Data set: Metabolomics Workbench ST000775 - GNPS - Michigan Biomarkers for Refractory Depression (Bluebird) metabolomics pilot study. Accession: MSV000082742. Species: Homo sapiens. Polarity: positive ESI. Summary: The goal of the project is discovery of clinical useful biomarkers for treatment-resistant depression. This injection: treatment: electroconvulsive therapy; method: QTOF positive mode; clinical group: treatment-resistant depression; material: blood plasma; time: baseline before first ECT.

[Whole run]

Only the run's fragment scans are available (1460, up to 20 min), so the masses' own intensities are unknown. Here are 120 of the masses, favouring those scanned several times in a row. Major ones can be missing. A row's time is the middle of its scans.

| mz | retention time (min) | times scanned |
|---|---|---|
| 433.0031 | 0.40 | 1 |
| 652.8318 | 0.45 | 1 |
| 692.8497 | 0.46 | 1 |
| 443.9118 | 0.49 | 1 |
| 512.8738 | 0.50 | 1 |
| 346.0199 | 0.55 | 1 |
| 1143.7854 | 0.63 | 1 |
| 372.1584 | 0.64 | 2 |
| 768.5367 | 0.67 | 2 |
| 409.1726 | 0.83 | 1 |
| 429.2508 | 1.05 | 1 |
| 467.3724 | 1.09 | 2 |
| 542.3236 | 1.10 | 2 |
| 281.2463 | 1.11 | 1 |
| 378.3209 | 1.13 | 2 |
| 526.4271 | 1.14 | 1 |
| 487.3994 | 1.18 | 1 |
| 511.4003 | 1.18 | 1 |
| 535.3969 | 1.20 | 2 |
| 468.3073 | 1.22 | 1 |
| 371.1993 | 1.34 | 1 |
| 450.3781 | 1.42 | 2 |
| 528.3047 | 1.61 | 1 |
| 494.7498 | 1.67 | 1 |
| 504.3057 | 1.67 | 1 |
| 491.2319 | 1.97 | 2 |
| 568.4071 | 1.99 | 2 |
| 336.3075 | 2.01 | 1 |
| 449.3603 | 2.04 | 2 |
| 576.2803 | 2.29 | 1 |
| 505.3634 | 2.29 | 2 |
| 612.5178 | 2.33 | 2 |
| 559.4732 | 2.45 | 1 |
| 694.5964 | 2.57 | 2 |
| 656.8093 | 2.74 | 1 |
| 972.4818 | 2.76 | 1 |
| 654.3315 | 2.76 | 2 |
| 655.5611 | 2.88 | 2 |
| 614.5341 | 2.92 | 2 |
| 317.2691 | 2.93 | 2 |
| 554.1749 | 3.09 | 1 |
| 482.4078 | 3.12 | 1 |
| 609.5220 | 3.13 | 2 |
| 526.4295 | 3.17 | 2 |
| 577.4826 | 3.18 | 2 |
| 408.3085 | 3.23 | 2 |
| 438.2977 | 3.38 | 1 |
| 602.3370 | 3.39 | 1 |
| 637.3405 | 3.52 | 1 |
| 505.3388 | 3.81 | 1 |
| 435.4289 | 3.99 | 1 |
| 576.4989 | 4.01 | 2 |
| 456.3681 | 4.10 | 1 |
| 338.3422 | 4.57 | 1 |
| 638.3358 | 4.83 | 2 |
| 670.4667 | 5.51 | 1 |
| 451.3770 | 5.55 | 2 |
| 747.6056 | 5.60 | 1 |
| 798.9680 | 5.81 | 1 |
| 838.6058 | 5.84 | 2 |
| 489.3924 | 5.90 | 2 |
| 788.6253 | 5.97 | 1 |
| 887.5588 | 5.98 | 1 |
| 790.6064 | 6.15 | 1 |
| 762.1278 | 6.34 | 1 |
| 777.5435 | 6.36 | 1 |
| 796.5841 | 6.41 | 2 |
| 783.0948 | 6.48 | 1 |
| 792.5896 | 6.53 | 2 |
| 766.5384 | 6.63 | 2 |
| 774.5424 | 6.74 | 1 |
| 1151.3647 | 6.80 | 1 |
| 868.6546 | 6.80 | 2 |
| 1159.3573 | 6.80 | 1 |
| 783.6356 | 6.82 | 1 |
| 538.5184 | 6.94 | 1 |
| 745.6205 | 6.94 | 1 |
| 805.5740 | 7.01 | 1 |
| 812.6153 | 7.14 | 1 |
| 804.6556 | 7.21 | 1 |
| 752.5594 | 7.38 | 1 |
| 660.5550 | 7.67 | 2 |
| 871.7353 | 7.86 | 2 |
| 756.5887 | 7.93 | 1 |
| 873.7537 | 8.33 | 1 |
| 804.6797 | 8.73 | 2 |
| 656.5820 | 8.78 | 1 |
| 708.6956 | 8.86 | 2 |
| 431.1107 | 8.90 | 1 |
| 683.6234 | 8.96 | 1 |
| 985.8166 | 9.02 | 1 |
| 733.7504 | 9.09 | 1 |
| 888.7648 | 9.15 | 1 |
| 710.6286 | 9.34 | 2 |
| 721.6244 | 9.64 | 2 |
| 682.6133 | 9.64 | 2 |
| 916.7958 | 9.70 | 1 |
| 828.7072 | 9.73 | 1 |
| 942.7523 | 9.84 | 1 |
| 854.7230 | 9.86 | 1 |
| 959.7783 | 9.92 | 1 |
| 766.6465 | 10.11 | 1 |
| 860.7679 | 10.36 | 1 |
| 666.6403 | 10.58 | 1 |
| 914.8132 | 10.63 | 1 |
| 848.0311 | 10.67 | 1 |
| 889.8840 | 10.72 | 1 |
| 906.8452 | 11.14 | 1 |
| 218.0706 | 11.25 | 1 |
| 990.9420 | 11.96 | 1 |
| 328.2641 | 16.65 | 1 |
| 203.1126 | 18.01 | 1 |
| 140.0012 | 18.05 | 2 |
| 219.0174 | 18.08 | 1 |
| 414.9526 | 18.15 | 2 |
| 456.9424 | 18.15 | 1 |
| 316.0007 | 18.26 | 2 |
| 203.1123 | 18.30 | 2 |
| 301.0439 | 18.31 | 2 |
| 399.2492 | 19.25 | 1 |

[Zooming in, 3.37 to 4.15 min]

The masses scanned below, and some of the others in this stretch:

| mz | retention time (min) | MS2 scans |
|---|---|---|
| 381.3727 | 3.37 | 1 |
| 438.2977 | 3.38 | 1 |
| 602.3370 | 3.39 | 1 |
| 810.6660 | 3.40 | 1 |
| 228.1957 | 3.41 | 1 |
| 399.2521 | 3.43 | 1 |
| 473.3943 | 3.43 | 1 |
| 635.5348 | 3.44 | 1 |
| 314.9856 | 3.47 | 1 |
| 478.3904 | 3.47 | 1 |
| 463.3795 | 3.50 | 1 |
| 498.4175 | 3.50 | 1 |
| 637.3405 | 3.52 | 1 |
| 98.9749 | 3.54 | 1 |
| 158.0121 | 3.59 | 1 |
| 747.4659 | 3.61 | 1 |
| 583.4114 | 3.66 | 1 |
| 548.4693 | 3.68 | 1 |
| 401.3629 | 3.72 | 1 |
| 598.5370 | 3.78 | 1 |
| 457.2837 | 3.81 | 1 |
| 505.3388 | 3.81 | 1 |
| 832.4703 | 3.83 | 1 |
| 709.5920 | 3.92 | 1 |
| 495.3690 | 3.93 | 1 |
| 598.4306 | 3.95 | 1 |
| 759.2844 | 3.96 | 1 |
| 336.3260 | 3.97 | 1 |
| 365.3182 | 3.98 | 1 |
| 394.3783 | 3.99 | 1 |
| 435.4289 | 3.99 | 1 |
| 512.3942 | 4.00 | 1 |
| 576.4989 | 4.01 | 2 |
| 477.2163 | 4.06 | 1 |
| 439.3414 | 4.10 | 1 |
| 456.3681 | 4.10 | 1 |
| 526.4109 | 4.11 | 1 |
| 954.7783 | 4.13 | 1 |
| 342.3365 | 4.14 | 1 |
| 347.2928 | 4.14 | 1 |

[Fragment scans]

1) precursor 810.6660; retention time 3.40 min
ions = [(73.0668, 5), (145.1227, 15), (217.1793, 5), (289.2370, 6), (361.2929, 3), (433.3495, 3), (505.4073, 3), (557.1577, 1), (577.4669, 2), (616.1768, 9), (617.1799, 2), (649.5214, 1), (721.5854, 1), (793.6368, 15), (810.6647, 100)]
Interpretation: Tentative composition C44H92NO11+.
Possible structures for C44H88O11 [M+NH4]+ (probability):
C1CCOCCCCOCCCCOCCCCOCCCCOCCCCOCCCCOCCCCOCCCCOCCCCOCCCCOC1 (44%)
not listed (56%)
Fragment ions:
810.6647 precursor
793.6368 C44H89O11+
721.5854 C40H81O10+
577.4669 C32H65O8+
433.3495 C31H45O+
289.2370 C16H33O4+
217.1793 C12H25O3+
145.1227 C8H17O2+

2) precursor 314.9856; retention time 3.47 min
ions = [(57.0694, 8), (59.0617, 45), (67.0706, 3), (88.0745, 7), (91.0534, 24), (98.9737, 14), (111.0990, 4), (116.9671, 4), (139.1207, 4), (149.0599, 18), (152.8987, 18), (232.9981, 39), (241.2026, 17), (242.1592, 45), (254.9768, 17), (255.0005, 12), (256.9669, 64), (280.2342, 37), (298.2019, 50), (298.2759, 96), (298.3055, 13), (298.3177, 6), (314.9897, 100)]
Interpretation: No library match. Formula: undetermined. Small ions: 59.0617 C2H7N2+, 57.0694 C4H9+.

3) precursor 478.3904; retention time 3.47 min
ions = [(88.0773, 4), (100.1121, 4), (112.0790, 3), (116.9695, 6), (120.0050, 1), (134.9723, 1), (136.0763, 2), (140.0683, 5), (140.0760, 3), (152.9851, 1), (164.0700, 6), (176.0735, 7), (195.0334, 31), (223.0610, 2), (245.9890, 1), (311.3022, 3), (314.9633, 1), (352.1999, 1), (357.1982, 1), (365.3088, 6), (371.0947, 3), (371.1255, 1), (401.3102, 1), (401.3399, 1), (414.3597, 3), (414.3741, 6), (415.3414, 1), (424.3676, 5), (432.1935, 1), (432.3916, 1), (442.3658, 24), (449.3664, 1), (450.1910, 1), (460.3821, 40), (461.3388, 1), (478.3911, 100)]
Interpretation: Ion formula C29H52NO4+; adduct and structure open.
Fragment ions:
478.3911 precursor
460.3821 C29H50NO3+
442.3658 C29H48NO2+
414.3741 C28H48NO+
414.3597 C24H48NO4+
365.3088 C26H39N+•
164.0700 C9H10NO2+
136.0763 C8H10NO+
100.1121 C6H14N+

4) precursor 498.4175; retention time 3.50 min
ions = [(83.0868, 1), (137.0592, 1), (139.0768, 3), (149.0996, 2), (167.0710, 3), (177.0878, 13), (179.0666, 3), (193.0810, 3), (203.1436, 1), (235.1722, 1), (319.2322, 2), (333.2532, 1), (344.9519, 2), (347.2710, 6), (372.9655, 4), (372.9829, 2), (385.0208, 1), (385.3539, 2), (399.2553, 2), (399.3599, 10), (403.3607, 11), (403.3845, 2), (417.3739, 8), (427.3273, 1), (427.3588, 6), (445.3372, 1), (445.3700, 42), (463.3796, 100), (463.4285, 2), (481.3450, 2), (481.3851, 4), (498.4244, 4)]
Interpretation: Likely formula C29H52O5 ([M+NH4]+, ion C29H56NO5+).
Fragment ions:
463.3796 C29H51O4+
445.3700 C29H49O3+
427.3588 C29H47O2+
417.3739 C28H49O2+
403.3607 C27H47O2+

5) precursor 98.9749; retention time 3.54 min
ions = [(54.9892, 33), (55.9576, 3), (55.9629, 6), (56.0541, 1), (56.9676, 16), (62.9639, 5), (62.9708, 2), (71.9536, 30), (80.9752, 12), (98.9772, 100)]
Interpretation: Reads as inorganic or metal-containing ion.

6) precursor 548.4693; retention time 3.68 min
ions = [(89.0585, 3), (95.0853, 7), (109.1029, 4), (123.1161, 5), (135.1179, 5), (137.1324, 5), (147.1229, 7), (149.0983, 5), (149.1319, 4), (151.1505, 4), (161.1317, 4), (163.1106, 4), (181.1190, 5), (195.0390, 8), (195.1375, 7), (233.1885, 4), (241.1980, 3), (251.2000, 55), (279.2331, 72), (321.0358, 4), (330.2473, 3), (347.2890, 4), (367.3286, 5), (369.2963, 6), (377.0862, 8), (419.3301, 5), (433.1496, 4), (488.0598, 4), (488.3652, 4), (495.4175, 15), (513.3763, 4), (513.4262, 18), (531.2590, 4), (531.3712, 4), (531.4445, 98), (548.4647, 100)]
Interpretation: Tentative composition C34H62NO4+.
Possible structures for C34H58O4 [M+NH4]+ (probability):
CCC=CCC=CCC=CCCCCCCCC(=O)OC(C=CCCCCCC)CCCCCCC(=O)O (6%)
CCCC=CCC=CCCCCCCCC(=O)OC(C=CCC=CCCCCC)CCCCCCC(=O)O (4%)
not listed (90%)
Fragment ions:
548.4647 precursor
531.4445 C34H59O4+
495.4175 C34H55O2+
279.2331 C18H31O2+
251.2000 C16H27O2+
195.1375 C12H19O2+
137.1324 C10H17+
135.1179 C10H15+
123.1161 C9H15+
95.0853 C7H11+

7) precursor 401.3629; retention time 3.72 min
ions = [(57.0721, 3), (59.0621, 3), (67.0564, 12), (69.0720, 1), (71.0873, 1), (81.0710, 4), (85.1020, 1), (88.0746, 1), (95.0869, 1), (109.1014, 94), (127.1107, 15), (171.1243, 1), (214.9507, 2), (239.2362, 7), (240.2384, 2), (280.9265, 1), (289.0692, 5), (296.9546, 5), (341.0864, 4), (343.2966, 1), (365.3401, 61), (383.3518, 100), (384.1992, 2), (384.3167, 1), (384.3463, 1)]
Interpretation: Likely formula C24H48O4 ([M+H]+, ion C24H49O4+). Class: Fatty Acyls.
Fragment ions:
383.3518 C24H47O3+
365.3401 C24H45O2+
239.2362 C16H31O+
109.1014 C8H13+
81.0710 C6H9+

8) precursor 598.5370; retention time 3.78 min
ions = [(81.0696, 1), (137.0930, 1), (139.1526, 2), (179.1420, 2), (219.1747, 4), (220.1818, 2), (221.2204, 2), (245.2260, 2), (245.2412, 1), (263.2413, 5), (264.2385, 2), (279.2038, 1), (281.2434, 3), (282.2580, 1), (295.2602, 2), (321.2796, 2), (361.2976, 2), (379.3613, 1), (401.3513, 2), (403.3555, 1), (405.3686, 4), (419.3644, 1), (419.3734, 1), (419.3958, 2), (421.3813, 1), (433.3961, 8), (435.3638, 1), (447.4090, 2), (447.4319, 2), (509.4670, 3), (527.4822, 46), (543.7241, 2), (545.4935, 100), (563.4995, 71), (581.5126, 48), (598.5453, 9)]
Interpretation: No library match. Formula: undetermined. Losses from the precursor: NH3 to 581.5126, H2O + NH3 to 563.4995.

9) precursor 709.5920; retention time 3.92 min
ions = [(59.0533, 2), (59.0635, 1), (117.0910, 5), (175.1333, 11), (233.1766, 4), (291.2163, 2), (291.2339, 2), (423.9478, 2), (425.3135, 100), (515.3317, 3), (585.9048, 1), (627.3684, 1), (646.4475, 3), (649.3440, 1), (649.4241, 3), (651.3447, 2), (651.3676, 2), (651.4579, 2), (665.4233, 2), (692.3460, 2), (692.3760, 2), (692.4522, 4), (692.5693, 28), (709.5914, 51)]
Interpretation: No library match. Candidate ion formulas, none certain: C38H81N2O9+ 0.28; C42H78N4NaO3+ 0.12. Losses from the precursor: NH3 to 692.5693.

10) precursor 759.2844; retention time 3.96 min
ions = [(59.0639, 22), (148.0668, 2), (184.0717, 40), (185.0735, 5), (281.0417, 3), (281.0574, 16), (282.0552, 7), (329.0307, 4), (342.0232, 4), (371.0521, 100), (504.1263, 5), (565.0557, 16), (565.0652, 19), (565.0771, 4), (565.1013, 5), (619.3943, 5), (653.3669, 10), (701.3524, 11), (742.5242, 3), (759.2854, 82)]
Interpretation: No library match. Formula: undetermined.

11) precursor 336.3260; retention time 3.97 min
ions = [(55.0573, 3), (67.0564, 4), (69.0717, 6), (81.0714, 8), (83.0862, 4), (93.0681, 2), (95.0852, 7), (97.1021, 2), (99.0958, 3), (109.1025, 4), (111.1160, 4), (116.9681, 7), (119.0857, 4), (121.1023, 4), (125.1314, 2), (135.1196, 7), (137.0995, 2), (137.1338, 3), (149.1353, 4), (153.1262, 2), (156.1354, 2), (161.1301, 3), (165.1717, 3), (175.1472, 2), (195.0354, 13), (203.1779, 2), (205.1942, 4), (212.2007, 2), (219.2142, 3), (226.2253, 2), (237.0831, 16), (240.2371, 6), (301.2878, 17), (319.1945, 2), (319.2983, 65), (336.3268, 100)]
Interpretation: Tentative composition C22H42NO+.
Fragment ions:
336.3268 precursor
319.2983 C22H39O+
301.2878 C22H37+
205.1942 C15H25+
137.1338 C10H17+
121.1023 C9H13+
119.0857 C9H11+
111.1160 C8H15+
109.1025 C8H13+
95.0852 C7H11+
83.0862 C6H11+

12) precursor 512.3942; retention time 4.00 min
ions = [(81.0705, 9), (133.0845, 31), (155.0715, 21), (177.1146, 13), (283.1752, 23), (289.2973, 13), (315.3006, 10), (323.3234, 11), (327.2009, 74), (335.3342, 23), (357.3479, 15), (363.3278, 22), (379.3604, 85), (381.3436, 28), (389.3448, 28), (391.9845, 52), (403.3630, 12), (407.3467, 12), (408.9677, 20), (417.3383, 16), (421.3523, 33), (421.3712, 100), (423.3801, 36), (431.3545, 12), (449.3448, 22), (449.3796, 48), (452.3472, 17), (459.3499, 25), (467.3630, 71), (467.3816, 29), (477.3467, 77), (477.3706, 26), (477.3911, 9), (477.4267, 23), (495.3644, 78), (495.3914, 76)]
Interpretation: Ion formula C29H54NO6+; adduct and structure open. This scan alone may not settle the call.

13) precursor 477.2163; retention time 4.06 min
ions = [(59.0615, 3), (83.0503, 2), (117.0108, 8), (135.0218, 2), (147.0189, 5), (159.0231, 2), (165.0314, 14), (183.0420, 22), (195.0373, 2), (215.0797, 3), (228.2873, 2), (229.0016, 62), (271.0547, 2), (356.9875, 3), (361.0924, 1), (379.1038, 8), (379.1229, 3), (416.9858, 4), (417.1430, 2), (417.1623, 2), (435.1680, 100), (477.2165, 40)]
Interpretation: Tentative composition C22H39O7P2+. Class: Benzene and substituted derivatives.
Fragment ions:
477.2165 precursor
435.1680 C19H33O7P2+
229.0016 C5H11O6P2+
165.0314 C5H10O4P+

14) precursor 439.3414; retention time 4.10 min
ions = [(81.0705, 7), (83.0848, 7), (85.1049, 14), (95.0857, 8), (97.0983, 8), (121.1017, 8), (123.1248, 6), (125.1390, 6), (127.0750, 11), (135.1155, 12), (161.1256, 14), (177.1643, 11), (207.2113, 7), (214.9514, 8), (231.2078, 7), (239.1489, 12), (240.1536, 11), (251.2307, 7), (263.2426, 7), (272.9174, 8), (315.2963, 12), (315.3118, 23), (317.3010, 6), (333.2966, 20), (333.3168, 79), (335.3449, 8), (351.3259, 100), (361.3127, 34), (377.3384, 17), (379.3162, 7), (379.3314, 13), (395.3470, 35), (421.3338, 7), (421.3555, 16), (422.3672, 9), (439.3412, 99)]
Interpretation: Ion formula C26H47O5+; adduct and structure open. Another ion of the same compound would help confirm this.
Fragment ions:
439.3412 precursor
421.3338 C26H45O4+
361.3127 C24H41O2+
351.3259 C23H43O2+
333.3168 C23H41O+
207.2113 C15H27+
177.1643 C13H21+
127.0750 C7H11O2+
121.1017 C9H13+
95.0857 C7H11+
83.0848 C6H11+
81.0705 C6H9+

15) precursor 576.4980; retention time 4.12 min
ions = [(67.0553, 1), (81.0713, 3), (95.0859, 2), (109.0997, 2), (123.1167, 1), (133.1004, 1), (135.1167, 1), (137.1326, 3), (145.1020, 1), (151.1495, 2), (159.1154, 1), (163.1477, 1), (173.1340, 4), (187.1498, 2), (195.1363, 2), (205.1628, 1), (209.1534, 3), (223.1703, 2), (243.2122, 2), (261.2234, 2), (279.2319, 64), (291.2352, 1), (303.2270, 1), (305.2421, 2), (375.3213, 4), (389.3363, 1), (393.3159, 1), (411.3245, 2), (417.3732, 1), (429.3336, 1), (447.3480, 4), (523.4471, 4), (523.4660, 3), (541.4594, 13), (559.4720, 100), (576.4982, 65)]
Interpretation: Likely formula C36H62O4 ([M+NH4]+, ion C36H66NO4+). Class: Fatty Acyls.
Fragment ions:
576.4982 precursor
559.4720 C36H63O4+
541.4594 C36H61O3+
447.3480 C28H47O4+
279.2319 C18H31O2+

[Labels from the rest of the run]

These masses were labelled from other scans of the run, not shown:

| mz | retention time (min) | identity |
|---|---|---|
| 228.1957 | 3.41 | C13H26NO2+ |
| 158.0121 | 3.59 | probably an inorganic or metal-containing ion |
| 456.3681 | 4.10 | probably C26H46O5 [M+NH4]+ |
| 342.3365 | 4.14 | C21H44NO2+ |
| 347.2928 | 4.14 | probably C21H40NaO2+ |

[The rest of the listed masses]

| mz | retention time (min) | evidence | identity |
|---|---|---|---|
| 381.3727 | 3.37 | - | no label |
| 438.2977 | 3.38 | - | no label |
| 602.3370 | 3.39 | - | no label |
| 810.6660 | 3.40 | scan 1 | tentatively C44H92NO11+ |
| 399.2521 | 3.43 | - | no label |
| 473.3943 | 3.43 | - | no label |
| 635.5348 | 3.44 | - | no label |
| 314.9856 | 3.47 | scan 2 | no label |
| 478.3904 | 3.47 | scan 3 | C29H52NO4+ |
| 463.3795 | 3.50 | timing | probably [M+H-H2O]+ of the molecule that gives 498.4175 (C29H52O5) |
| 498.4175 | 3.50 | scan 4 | probably C29H52O5 [M+NH4]+ |
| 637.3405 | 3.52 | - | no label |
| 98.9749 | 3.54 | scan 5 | probably an inorganic or metal-containing ion |
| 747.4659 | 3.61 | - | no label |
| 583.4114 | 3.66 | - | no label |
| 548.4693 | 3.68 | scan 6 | tentatively C34H62NO4+ |
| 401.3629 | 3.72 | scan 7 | probably C24H48O4 [M+H]+ |
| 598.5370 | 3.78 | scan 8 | no label |
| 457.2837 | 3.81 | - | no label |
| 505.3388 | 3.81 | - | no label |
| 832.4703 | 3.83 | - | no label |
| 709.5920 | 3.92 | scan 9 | no label |
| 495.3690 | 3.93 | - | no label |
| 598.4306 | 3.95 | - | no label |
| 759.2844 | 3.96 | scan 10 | no label |
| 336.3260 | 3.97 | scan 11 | tentatively C22H42NO+ |
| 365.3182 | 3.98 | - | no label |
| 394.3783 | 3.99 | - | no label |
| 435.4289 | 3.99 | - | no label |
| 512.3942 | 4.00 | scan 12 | probably C29H54NO6+ |
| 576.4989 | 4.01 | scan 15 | probably C36H62O4 [M+NH4]+ |
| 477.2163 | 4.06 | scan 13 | tentatively C22H39O7P2+ |
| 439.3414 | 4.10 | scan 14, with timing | probably [M+H]+ of the molecule that gives 456.3681 (C26H46O5) |
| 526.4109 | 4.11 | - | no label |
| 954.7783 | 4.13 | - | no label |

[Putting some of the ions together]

- At 3.50 min, 2 masses probably come from one molecule, C29H52O5: 498.4175 [M+NH4]+ and 463.3795 [M+H-H2O]+.
- At 4.10 min, 2 masses probably come from one molecule, C26H46O5: 456.3681 [M+NH4]+ and 439.3414 [M+H]+.